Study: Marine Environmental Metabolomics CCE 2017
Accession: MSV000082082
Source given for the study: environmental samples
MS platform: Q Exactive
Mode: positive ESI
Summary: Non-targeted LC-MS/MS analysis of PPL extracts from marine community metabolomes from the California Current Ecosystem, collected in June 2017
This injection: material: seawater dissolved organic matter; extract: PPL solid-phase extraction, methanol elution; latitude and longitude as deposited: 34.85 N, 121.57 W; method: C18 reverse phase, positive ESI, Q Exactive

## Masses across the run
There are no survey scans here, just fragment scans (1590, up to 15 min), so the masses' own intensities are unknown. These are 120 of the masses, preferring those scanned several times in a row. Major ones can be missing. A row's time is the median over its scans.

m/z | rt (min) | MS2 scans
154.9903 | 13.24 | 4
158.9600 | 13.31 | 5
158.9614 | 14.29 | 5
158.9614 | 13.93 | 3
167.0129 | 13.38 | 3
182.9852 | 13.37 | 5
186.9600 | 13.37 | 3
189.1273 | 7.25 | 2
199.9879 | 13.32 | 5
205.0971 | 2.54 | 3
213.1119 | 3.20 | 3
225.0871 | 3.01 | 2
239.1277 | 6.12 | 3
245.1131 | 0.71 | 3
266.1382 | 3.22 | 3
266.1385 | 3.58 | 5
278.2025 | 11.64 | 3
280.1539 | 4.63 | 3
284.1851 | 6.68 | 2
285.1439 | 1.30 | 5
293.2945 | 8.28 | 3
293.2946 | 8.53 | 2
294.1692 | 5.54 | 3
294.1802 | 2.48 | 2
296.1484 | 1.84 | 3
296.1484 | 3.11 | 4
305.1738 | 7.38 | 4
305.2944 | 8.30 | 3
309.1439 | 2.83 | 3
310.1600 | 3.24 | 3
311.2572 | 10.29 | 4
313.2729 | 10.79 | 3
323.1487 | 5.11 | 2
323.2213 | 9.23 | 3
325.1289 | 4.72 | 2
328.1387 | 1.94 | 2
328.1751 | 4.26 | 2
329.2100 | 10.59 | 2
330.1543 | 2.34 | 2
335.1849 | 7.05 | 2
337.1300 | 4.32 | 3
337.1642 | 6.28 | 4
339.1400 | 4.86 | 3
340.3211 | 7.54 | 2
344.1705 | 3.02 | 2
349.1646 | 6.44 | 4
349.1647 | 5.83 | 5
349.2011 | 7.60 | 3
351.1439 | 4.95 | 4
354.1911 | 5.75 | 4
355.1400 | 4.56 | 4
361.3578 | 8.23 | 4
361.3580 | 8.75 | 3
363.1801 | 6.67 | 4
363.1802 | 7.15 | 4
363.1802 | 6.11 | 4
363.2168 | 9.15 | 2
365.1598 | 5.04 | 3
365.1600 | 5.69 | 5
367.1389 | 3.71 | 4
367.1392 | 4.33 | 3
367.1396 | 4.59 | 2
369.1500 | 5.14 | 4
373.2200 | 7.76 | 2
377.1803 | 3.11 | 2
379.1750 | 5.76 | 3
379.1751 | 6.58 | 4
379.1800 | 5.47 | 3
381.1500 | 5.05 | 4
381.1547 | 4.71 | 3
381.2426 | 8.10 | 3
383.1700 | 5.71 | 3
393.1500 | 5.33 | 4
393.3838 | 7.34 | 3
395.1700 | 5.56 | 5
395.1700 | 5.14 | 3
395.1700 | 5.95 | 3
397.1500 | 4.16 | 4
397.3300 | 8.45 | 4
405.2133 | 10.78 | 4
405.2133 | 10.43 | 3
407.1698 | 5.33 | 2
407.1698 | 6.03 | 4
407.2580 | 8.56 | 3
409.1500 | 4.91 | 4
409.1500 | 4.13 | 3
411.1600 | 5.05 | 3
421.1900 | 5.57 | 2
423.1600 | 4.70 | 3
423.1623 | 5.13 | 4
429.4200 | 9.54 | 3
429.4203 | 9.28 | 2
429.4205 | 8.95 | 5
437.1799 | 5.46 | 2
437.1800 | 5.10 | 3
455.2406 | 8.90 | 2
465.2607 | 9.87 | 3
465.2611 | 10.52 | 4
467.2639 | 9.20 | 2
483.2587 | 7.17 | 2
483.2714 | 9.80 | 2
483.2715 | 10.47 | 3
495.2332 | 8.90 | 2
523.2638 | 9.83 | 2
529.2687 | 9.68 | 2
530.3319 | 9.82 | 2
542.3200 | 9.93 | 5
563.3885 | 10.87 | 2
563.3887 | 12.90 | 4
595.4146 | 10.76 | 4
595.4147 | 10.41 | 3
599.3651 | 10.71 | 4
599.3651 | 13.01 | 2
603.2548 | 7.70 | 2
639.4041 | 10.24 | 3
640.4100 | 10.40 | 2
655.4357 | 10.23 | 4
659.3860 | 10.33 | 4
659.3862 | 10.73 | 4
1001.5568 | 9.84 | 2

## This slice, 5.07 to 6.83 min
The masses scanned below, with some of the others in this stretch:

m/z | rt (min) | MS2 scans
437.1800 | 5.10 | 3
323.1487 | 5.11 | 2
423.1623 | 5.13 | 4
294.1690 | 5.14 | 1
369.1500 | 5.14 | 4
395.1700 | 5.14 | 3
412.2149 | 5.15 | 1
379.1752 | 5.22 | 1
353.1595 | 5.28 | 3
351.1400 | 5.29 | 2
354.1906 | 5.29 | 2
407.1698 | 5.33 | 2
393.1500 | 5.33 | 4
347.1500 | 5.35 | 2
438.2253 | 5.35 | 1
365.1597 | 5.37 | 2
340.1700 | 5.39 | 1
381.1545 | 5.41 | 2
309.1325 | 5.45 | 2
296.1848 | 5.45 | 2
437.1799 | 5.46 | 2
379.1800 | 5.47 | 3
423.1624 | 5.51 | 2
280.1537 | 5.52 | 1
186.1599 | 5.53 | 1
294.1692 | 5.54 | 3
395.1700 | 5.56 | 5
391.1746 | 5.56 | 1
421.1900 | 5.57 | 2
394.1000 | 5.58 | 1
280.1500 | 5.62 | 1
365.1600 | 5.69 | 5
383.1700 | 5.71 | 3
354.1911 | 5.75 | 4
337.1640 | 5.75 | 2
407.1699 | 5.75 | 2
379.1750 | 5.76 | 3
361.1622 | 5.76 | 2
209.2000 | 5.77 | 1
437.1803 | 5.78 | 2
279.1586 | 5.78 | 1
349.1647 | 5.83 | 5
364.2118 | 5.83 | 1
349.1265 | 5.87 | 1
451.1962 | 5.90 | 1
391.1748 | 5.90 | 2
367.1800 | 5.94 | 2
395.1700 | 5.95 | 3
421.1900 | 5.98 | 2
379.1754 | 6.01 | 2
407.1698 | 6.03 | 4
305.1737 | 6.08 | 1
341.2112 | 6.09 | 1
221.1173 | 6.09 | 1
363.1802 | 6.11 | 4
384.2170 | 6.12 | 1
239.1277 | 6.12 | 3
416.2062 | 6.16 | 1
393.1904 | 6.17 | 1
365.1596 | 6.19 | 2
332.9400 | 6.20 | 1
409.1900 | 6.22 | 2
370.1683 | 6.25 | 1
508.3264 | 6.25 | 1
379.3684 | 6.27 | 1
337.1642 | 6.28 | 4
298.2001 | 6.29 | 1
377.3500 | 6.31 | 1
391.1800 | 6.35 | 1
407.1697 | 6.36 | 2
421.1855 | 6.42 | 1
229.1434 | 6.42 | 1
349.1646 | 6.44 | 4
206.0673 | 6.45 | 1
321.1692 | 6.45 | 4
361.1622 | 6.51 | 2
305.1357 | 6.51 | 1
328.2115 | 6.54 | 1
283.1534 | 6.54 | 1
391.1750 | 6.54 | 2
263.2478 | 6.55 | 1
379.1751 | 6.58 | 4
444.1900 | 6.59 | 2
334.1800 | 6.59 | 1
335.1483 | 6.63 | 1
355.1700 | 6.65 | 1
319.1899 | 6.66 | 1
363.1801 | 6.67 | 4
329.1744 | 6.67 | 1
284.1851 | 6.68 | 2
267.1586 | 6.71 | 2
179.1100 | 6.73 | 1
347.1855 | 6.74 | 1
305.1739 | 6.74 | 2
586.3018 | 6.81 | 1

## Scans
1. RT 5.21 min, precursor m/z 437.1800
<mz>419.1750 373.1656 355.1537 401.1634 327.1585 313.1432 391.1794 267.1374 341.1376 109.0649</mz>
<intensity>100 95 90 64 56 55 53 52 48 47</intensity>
C22H29O9+; most likely C22H28O9 as [M+H]+. No structure assigned. Estimated probability 0.85.
Fragment ions:
- 109.0649: C7H9O+
- 267.1374: C18H19O2+
- 313.1432: C19H21O4+
- 327.1585: C20H23O4+
- 341.1376: C20H21O5+
- 355.1537: C21H23O5+
- 373.1656: C21H25O6+ loss of CH2O2 + H2O

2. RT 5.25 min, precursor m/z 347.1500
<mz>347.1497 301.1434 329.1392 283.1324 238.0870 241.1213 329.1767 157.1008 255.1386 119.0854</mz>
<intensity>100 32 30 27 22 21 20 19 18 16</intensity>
Probably not a sample metabolite as such: calcium adduct ion, CaC16H28O4Na+. Estimated probability 0.54.

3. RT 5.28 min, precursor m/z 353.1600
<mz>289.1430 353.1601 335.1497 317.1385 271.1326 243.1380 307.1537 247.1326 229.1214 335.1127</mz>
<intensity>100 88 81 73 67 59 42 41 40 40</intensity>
Best ion formula, uncertain: C18H25O7+. Estimated probability 0.83.
Fragment ions:
- 229.1214: C15H17O2+
- 243.1380: C16H19O2+
- 247.1326: C15H19O3+
- 271.1326: C17H19O3+
- 289.1430: C17H21O4+ loss of CH2O2 + H2O
- 307.1537: C17H23O5+ loss of CH2O2
- 317.1385: C18H21O5+ loss of 2 H2O
- 335.1497: C18H23O6+ loss of H2O
- 353.1601: C18H25O7+ (precursor)

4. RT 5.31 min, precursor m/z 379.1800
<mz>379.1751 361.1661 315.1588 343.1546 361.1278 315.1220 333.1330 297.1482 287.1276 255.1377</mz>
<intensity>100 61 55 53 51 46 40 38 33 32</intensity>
Probably not a sample metabolite as such: calcium adduct ion, CaC16H34NO4Cl+. Estimated probability 0.55.

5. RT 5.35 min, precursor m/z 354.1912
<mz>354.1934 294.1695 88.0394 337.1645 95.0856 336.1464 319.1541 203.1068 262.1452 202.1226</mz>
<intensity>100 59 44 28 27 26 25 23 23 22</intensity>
Mass differences fit NH3 to 337.1645, H2O + NH3 to 319.1541, C2H4O2 to 294.1695. Formula candidates: C18H28NO6+, score 0.87. Under C18H28NO6+: fragments: 337.1645 C18H25O6+, 319.1541 C18H23O5+, 294.1695 C16H24NO4+, 203.1068 C13H15O2+, 202.1226 C13H16NO+, 95.0856 C7H11+. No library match.

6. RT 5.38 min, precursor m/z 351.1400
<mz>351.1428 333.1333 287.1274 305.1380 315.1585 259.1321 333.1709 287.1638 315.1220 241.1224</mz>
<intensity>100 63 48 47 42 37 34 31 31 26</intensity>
No confident formula. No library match.

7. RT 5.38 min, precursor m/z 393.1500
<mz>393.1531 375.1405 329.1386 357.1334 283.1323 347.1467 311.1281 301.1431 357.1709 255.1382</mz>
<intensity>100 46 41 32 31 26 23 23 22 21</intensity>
Probably not a sample metabolite as such: calcium adduct ion, CaC15H31NO6S+. Estimated probability 0.52.

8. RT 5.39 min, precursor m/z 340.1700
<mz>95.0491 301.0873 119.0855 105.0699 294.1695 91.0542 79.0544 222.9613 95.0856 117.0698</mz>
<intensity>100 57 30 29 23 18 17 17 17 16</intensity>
Low-mass fragments fit 119.0855 C9H11+, 117.0698 C9H9+, 105.0699 C8H9+, 95.0856 C7H11+, 95.0491 C6H7O+, 91.0542 C7H7+, 79.0544 C6H7+. No confident formula. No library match.

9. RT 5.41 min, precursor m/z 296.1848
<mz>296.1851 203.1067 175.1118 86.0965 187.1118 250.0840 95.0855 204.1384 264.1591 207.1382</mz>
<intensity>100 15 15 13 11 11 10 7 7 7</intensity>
Best ion formula, uncertain: C16H26NO4+. The call may need more than this one scan. Estimated probability 0.53.
Fragment ions:
- 95.0855: C7H11+
- 175.1118: C12H15O+
- 187.1118: C13H15O+
- 203.1067: C13H15O2+
- 204.1384: C13H18NO+ loss of C3H8O3
- 207.1382: C13H19O2+ loss of C3H7NO2
- 264.1591: C15H22NO3+ loss of CH4O
- 296.1851: C16H26NO4+ (precursor)

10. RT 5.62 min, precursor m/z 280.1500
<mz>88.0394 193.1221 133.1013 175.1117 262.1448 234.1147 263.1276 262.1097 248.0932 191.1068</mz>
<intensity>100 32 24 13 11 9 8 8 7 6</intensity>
Low-mass fragments fit 88.0394 C3H6NO2+. No confident formula. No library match.

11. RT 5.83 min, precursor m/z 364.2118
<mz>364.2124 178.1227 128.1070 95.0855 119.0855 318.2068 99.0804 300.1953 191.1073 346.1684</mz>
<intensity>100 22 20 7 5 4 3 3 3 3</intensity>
Formula only (level 4): C20H29NO5, [M+H]+.
Fragment ions:
- 95.0855: C7H11+
- 99.0804: C6H11O+
- 119.0855: C9H11+
- 128.1070: C7H14NO+
- 178.1227: C11H16NO+
- 191.1073: C12H15O2+
- 300.1953: C19H26NO2+ loss of CH2O2 + H2O
- 318.2068: C19H28NO3+ loss of CH2O2
- 364.2124: C20H30NO5+ (precursor)

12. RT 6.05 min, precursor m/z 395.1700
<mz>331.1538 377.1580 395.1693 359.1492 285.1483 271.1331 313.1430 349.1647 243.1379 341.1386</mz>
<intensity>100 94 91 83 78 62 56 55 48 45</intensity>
C20H27O8+; most likely C20H26O8 as [M+H]+. No structure assigned. Estimated probability 0.89.
Fragment ions:
- 243.1379: C16H19O2+
- 271.1331: C17H19O3+
- 285.1483: C18H21O3+
- 313.1430: C19H21O4+
- 331.1538: C19H23O5+ loss of CH2O2 + H2O
- 341.1386: C20H21O5+ loss of 3 H2O
- 349.1647: C19H25O6+ loss of CH2O2
- 359.1492: C20H23O6+ loss of 2 H2O
- 395.1693: C20H27O8+ (precursor)

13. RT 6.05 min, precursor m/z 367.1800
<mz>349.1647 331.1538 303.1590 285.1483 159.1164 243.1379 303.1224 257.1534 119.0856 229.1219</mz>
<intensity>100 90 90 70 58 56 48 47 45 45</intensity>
Probably not a sample metabolite as such: calcium adduct ion, CaC18H31O5+. Estimated probability 0.54.

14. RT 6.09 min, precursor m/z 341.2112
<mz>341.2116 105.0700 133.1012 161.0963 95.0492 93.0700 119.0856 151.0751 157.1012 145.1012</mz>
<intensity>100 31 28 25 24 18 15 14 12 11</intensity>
The ion is C22H29O3+. Estimated probability 1.00.
Fragment ions:
- 93.0700: C7H9+
- 95.0492: C6H7O+
- 105.0700: C8H9+
- 119.0856: C9H11+
- 151.0751: C9H11O2+
- 157.1012: C12H13+
- 161.0963: C11H13O+
- 341.2116: C22H29O3+ (precursor)

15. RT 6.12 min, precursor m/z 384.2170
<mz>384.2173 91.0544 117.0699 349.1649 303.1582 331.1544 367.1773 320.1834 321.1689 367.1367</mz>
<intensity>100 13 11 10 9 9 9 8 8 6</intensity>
Best ion formula, uncertain: C23H30NO4+. Estimated probability 0.59.
Fragment ions:
- 91.0544: C7H7+
- 117.0699: C9H9+
- 303.1582: C18H23O4+ loss of C5H7N
- 384.2173: C23H30NO4+ (precursor)

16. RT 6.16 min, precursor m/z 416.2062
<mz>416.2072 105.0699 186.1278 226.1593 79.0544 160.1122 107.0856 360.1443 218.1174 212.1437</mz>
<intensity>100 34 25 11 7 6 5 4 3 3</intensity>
C23H30NO6+; most likely C23H29NO6 as [M+H]+. No structure assigned. Estimated probability 0.82.
Ranked candidates for C23H29NO6 [M+H]+:
- Protostemotinine, COC1=C(C)C(=O)OC12C(=O)C(C)=C1CCCCN3C(C4CC(C)C(=O)O4)CCC132 (0.08)
- COCCC=CC12C3CC4C5C(C)C(=C6OC(=O)C(C)=C6OC)OC5(O3)C1CCN42 (0.05)
- other (0.87)
Fragment ions:
- 79.0544: C6H7+
- 105.0699: C8H9+
- 107.0856: C8H11+
- 160.1122: C11H14N+
- 186.1278: C13H16N+
- 212.1437: C15H18N+
- 218.1174: C13H16NO2+
- 226.1593: C16H20N+
- 360.1443: C19H22NO6+ loss of C4H8
- 416.2072: C23H30NO6+ (precursor)

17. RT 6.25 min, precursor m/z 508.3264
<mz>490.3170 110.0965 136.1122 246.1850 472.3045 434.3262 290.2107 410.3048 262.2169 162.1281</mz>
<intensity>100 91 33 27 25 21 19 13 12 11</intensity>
The ion is C28H46NO7+. Estimated probability 0.99.
Fragment ions:
- 110.0965: C7H12N+
- 136.1122: C9H14N+
- 162.1281: C11H16N+
- 246.1850: C16H24NO+
- 262.2169: C17H28NO+
- 290.2107: C18H28NO2+
- 410.3048: C27H40NO2+
- 434.3262: C26H44NO4+ loss of C2H2O3
- 472.3045: C28H42NO5+ loss of 2 H2O
- 490.3170: C28H44NO6+ loss of H2O

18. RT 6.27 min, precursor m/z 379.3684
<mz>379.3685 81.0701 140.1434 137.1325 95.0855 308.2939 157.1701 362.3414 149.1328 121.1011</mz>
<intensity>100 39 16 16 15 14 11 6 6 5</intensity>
C24H47N2O+; most likely C24H46N2O as [M+H]+. No structure assigned. Estimated probability 0.77.
Fragment ions:
- 81.0701: C6H9+
- 95.0855: C7H11+
- 121.1011: C9H13+
- 137.1325: C10H17+
- 140.1434: C9H18N+
- 149.1328: C11H17+
- 157.1701: C9H21N2+
- 308.2939: C20H38NO+ loss of C4H9N
- 362.3414: C24H44NO+ loss of NH3
- 379.3685: C24H47N2O+ (precursor)

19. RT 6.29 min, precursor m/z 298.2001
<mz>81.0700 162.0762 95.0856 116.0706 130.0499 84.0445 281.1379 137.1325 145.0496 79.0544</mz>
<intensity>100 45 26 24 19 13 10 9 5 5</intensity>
C16H28NO4+; most likely C16H27NO4 as [M+H]+. No structure assigned. Estimated probability 0.98. Likely class: Carboxylic acids and derivatives.
Ranked candidates for C16H27NO4 [M+H]+:
- COC(=O)CCC(NCC=C(C)CCC=C(C)C)C(=O)O (in silico) (0.16)
- other (0.84)
Fragment ions:
- 79.0544: C6H7+
- 81.0700: C6H9+
- 84.0445: C4H6NO+
- 95.0856: C7H11+
- 116.0706: C5H10NO2+
- 130.0499: C5H8NO3+
- 137.1325: C10H17+
- 145.0496: C6H9O4+
- 162.0762: C6H12NO4+

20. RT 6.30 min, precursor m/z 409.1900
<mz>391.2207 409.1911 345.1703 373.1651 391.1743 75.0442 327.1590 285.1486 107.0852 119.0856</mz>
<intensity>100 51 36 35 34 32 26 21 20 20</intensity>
Probably not a sample metabolite as such: calcium adduct ion, CaC15H34N4O4Cl+. Estimated probability 0.63.

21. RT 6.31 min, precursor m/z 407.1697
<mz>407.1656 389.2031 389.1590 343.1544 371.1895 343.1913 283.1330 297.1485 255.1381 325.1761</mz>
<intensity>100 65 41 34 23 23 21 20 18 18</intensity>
Mass differences fit H2O to 389.1590, CH2O2 + H2O to 343.1544. No confident formula. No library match.

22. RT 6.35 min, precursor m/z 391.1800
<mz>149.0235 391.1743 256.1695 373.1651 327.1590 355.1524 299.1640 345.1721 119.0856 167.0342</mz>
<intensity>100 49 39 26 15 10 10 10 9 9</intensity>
Probably not a sample metabolite as such: calcium adduct ion, CaC17H34NO4Cl+. Estimated probability 0.56.

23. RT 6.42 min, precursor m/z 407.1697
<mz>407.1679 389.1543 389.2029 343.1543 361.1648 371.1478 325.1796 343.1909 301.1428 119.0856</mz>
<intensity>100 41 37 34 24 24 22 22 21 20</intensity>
C21H27O8+; most likely C21H26O8 as [M+H]+. No structure assigned. Estimated probability 0.83.
Fragment ions:
- 119.0856: C9H11+
- 301.1428: C18H21O4+
- 343.1543: C20H23O5+ loss of CH2O2 + H2O
- 361.1648: C20H25O6+ loss of CH2O2
- 371.1478: C21H23O6+ loss of 2 H2O
- 407.1679: C21H27O8+ (precursor)

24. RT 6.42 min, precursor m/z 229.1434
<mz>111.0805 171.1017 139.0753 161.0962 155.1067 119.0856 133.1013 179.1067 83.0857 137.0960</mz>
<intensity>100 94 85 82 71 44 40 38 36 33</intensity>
C12H21O4+; most likely C12H20O4 as [M+H]+. No structure assigned. Estimated probability 0.90.
Fragment ions:
- 83.0857: C6H11+
- 111.0805: C7H11O+
- 119.0856: C9H11+
- 137.0960: C9H13O+ loss of C3H8O3
- 139.0753: C8H11O2+ loss of C4H10O2
- 155.1067: C9H15O2+ loss of C3H6O2
- 161.0962: C11H13O+
- 171.1017: C9H15O3+ loss of C3H6O
- 179.1067: C11H15O2+

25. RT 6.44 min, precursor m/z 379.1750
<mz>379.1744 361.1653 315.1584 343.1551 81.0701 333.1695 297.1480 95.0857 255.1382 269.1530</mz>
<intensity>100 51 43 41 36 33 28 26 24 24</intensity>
C20H27O7+; most likely C20H26O7 as [M+H]+. No structure assigned. Estimated probability 0.89.
Fragment ions:
- 81.0701: C6H9+
- 95.0857: C7H11+
- 255.1382: C17H19O2+
- 269.1530: C18H21O2+
- 297.1480: C19H21O3+
- 315.1584: C19H23O4+ loss of CH2O2 + H2O
- 333.1695: C19H25O5+ loss of CH2O2
- 343.1551: C20H23O5+ loss of 2 H2O
- 361.1653: C20H25O6+ loss of H2O
- 379.1744: C20H27O7+ (precursor)

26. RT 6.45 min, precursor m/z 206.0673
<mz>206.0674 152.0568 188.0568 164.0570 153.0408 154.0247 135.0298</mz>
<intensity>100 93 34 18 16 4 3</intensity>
The ion is C8H8N5O2+. Estimated probability 1.00. Likely class: Imidazopyrimidines.
Fragment ions:
- 152.0568: C5H6N5O+ loss of C3H2O
- 153.0408: C5H5N4O2+ loss of C3H3N
- 164.0570: C6H6N5O+ loss of C2H2O
- 188.0568: C8H6N5O+ loss of H2O
- 206.0674: C8H8N5O2+ (precursor)

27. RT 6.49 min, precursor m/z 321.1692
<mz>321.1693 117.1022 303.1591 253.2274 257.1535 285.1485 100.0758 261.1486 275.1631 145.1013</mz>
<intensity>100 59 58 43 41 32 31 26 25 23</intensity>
C18H25O5+; most likely C18H24O5 as [M+H]+. No structure assigned. Estimated probability 0.87.
Fragment ions:
- 257.1535: C17H21O2+ loss of CH2O2 + H2O
- 261.1486: C16H21O3+ loss of C2H4O2
- 285.1485: C18H21O3+ loss of 2 H2O
- 303.1591: C18H23O4+ loss of H2O
- 321.1693: C18H25O5+ (precursor)

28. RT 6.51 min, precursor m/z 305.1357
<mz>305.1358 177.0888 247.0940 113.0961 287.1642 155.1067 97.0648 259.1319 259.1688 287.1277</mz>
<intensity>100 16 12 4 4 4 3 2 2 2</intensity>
C15H22NaO5+; most likely C15H22O5 as [M+Na]+. No structure assigned. Estimated probability 0.91.
Fragment ions:
- 97.0648: C6H9O+
- 113.0961: C7H13O+
- 155.1067: C9H15O2+
- 177.0888: C9H14NaO2+
- 247.0940: C12H16NaO4+ loss of C3H6O
- 305.1358: C15H22NaO5+ (precursor)

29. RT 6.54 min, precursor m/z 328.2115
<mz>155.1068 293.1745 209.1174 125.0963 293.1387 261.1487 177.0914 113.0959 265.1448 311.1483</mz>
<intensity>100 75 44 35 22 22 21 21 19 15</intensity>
C17H30NO5+; most likely C17H26O5 as [M+NH4]+. No structure assigned. Estimated probability 0.94.
Fragment ions:
- 113.0959: C7H13O+
- 125.0963: C8H13O+
- 155.1068: C9H15O2+
- 177.0914: C11H13O2+
- 209.1174: C12H17O3+
- 261.1487: C16H21O3+
- 293.1745: C17H25O4+ loss of H2O + NH3

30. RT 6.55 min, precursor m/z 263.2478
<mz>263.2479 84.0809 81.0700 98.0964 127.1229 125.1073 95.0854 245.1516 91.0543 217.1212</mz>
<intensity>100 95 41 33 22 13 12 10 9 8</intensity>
The ion is C17H31N2+. Estimated probability 0.99.
Fragment ions:
- 81.0700: C6H9+
- 84.0809: C5H10N+
- 91.0543: C7H7+
- 95.0854: C7H11+
- 98.0964: C6H12N+
- 125.1073: C7H13N2+
- 127.1229: C7H15N2+
- 263.2479: C17H31N2+ (precursor)

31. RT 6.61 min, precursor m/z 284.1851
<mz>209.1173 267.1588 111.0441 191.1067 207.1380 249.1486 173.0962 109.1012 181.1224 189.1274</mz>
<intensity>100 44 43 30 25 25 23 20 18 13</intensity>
C15H26NO4+; most likely C15H22O4 as [M+NH4]+. No structure assigned. Estimated probability 1.00.
Fragment ions:
- 109.1012: C8H13+
- 111.0441: C6H7O2+
- 173.0962: C12H13O+
- 181.1224: C11H17O2+
- 189.1274: C13H17O+
- 191.1067: C12H15O2+
- 207.1380: C13H19O2+ loss of C2H7NO2
- 209.1173: C12H17O3+ loss of C3H9NO
- 249.1486: C15H21O3+ loss of H2O + NH3
- 267.1588: C15H23O4+ loss of NH3

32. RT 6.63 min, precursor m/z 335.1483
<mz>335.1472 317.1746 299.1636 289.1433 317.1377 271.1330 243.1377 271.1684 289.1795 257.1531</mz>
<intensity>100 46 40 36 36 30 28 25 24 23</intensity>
The ion is C18H23O6+. Estimated probability 0.99.
Fragment ions:
- 243.1377: C16H19O2+ loss of C2H4O4
- 257.1531: C17H21O2+ loss of CH2O4
- 271.1330: C17H19O3+ loss of CH2O2 + H2O
- 289.1433: C17H21O4+ loss of CH2O2
- 317.1377: C18H21O5+ loss of H2O
- 335.1472: C18H23O6+ (precursor)

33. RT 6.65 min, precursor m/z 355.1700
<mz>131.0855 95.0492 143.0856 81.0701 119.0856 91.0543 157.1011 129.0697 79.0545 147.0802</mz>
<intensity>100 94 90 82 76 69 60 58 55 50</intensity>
Low-mass fragments fit 157.1011 C12H13+, 143.0856 C11H11+, 131.0855 C10H11+, 129.0697 C10H9+, 119.0856 C9H11+, 95.0492 C6H7O+, 91.0543 C7H7+, 81.0701 C6H9+, 79.0545 C6H7+. Formula candidates: C25H23O2+, score 0.44. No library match.

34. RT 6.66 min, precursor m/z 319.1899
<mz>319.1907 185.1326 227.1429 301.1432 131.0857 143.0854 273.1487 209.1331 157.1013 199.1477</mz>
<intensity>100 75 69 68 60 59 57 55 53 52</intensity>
The ion is C19H27O4+. Estimated probability 1.00.
Fragment ions:
- 131.0857: C10H11+
- 143.0854: C11H11+
- 157.1013: C12H13+
- 185.1326: C14H17+
- 199.1477: C15H19+
- 209.1331: C16H17+
- 227.1429: C16H19O+ loss of C3H8O3
- 273.1487: C17H21O3+ loss of C2H6O
- 319.1907: C19H27O4+ (precursor)

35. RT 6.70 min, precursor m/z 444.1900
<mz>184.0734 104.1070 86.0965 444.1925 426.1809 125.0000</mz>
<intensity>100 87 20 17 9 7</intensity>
Low-mass fragments fit 104.1070 C5H14NO+, 86.0965 C5H12N+. Formula candidates: C17H36NO8P2+, score 0.46. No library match.

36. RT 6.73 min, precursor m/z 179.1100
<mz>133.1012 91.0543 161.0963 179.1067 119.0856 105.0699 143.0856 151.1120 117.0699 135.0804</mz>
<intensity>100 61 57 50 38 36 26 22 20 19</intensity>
No confident formula. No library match.

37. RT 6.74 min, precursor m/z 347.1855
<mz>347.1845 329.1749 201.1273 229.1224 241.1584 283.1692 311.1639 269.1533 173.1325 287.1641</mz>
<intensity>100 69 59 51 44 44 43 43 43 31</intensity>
The ion is C20H27O5+. Estimated probability 1.00.
Fragment ions:
- 173.1325: C13H17+
- 201.1273: C14H17O+
- 229.1224: C15H17O2+
- 241.1584: C17H21O+
- 269.1533: C18H21O2+ loss of C2H6O3
- 283.1692: C19H23O2+ loss of CH2O2 + H2O
- 287.1641: C18H23O3+ loss of C2H4O2
- 311.1639: C20H23O3+ loss of 2 H2O
- 329.1749: C20H25O4+ loss of H2O
- 347.1845: C20H27O5+ (precursor)

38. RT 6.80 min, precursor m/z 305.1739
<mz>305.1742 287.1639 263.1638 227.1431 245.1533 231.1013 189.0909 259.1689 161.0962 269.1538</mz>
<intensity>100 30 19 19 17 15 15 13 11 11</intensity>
The ion is C18H25O4+. Estimated probability 1.00.
Fragment ions:
- 161.0962: C11H13O+
- 189.0909: C12H13O2+
- 227.1431: C16H19O+ loss of C2H6O3
- 231.1013: C14H15O3+ loss of C4H10O
- 245.1533: C16H21O2+ loss of C2H4O2
- 259.1689: C17H23O2+ loss of CH2O2
- 263.1638: C16H23O3+ loss of C2H2O
- 269.1538: C18H21O2+ loss of 2 H2O
- 287.1639: C18H23O3+ loss of H2O
- 305.1742: C18H25O4+ (precursor)

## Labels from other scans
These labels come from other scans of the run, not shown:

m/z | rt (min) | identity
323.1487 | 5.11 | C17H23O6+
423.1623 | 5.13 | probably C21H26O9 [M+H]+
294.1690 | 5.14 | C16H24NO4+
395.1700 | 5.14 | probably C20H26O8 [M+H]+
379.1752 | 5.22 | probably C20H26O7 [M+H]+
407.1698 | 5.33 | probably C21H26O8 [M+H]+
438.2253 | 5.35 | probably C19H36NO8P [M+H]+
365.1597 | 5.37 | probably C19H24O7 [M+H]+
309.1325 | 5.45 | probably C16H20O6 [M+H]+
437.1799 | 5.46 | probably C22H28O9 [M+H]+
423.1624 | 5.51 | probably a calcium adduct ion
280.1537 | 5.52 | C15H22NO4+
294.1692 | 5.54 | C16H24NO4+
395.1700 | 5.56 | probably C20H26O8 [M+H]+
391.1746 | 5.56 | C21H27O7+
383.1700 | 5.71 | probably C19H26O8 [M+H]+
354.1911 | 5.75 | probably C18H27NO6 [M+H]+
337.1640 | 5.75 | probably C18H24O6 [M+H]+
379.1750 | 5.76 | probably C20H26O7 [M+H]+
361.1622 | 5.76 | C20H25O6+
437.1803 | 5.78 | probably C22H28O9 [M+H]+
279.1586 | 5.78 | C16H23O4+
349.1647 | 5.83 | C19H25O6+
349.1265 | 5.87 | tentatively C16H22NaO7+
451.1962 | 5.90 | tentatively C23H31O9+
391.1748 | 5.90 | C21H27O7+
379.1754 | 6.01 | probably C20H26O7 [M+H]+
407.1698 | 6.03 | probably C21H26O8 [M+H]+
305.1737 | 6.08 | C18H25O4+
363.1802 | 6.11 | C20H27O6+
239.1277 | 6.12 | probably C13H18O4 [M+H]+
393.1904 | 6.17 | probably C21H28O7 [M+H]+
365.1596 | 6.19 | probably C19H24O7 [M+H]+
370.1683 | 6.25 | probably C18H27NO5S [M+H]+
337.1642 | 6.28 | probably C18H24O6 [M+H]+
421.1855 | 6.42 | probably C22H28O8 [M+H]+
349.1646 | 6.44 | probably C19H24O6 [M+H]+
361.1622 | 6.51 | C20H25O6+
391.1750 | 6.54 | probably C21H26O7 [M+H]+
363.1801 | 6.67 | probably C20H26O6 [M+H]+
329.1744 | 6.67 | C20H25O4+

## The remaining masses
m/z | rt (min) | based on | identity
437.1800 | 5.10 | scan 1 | probably C22H28O9 [M+H]+
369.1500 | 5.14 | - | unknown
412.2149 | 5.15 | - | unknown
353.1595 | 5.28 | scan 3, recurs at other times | tentatively C18H25O7+ (perhaps background, or a peak's tail)
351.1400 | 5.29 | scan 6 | unknown
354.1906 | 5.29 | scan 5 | unknown
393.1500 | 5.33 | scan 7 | probably a calcium adduct ion
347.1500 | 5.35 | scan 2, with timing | probably [M+H-H2O]+ of the molecule that gives 365.1597 (C19H24O7)
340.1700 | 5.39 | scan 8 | unknown
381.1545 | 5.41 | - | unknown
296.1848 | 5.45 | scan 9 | tentatively C16H26NO4+
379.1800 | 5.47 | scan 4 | probably a calcium adduct ion
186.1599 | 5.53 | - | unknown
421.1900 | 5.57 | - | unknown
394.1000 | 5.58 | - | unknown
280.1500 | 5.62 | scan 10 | unknown
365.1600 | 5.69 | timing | probably [M+H-H2O]+ of the molecule that gives 383.1700 (C19H26O8)
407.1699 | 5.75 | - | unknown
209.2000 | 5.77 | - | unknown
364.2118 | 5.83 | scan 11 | probably C20H29NO5 [M+H]+
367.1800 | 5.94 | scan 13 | probably a calcium adduct ion
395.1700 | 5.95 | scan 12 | probably C20H26O8 [M+H]+
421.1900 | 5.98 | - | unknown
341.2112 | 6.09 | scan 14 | C22H29O3+
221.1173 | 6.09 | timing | probably [M+H-H2O]+ of the molecule that gives 239.1277 (C13H18O4)
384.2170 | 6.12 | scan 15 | tentatively C23H30NO4+
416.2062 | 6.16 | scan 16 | probably C23H29NO6 [M+H]+
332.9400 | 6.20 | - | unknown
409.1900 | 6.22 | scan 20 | probably a calcium adduct ion
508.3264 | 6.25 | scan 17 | C28H46NO7+
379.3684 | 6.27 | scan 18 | probably C24H46N2O [M+H]+
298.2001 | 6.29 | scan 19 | probably C16H27NO4 [M+H]+
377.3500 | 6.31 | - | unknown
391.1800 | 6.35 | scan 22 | probably a calcium adduct ion
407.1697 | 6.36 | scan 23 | probably C21H26O8 [M+H]+
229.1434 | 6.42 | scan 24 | probably C12H20O4 [M+H]+
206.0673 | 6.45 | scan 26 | C8H8N5O2+
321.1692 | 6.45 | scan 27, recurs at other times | probably C18H24O5 [M+H]+ (perhaps background, or a peak's tail)
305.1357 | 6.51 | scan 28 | probably C15H22O5 [M+Na]+
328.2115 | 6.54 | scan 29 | probably C17H26O5 [M+NH4]+
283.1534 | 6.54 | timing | probably [M+H]+ of the molecule that gives 305.1357 (C15H22O5)
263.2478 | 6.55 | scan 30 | C17H31N2+
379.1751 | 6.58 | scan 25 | probably C20H26O7 [M+H]+
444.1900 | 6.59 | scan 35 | unknown
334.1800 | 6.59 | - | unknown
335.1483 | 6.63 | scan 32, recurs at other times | C18H23O6+ (perhaps background, or a peak's tail)
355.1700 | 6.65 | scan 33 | unknown
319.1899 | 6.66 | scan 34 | C19H27O4+
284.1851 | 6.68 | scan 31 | probably C15H22O4 [M+NH4]+
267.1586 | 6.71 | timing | probably [M+H]+ of the molecule that gives 284.1851 (C15H22O4)
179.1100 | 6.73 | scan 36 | unknown
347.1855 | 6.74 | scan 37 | C20H27O5+
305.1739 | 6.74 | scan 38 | C18H25O4+
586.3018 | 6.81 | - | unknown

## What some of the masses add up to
- At 5.37 min, 2 masses probably come from one molecule, C19H24O7: 365.1597 [M+H]+ and 347.1500 [M+H-H2O]+.
- At 5.71 min, 2 masses probably come from one molecule, C19H26O8: 383.1700 [M+H]+ and 365.1600 [M+H-H2O]+.
- At 6.12 min, 2 masses probably come from one molecule, C13H18O4: 239.1277 [M+H]+ and 221.1173 [M+H-H2O]+.
- At 6.51 min, 2 masses probably come from one molecule, C15H22O5: 305.1357 [M+Na]+ and 283.1534 [M+H]+.
- At 6.68 min, 2 masses probably come from one molecule, C15H22O4: 284.1851 [M+NH4]+ and 267.1586 [M+H]+.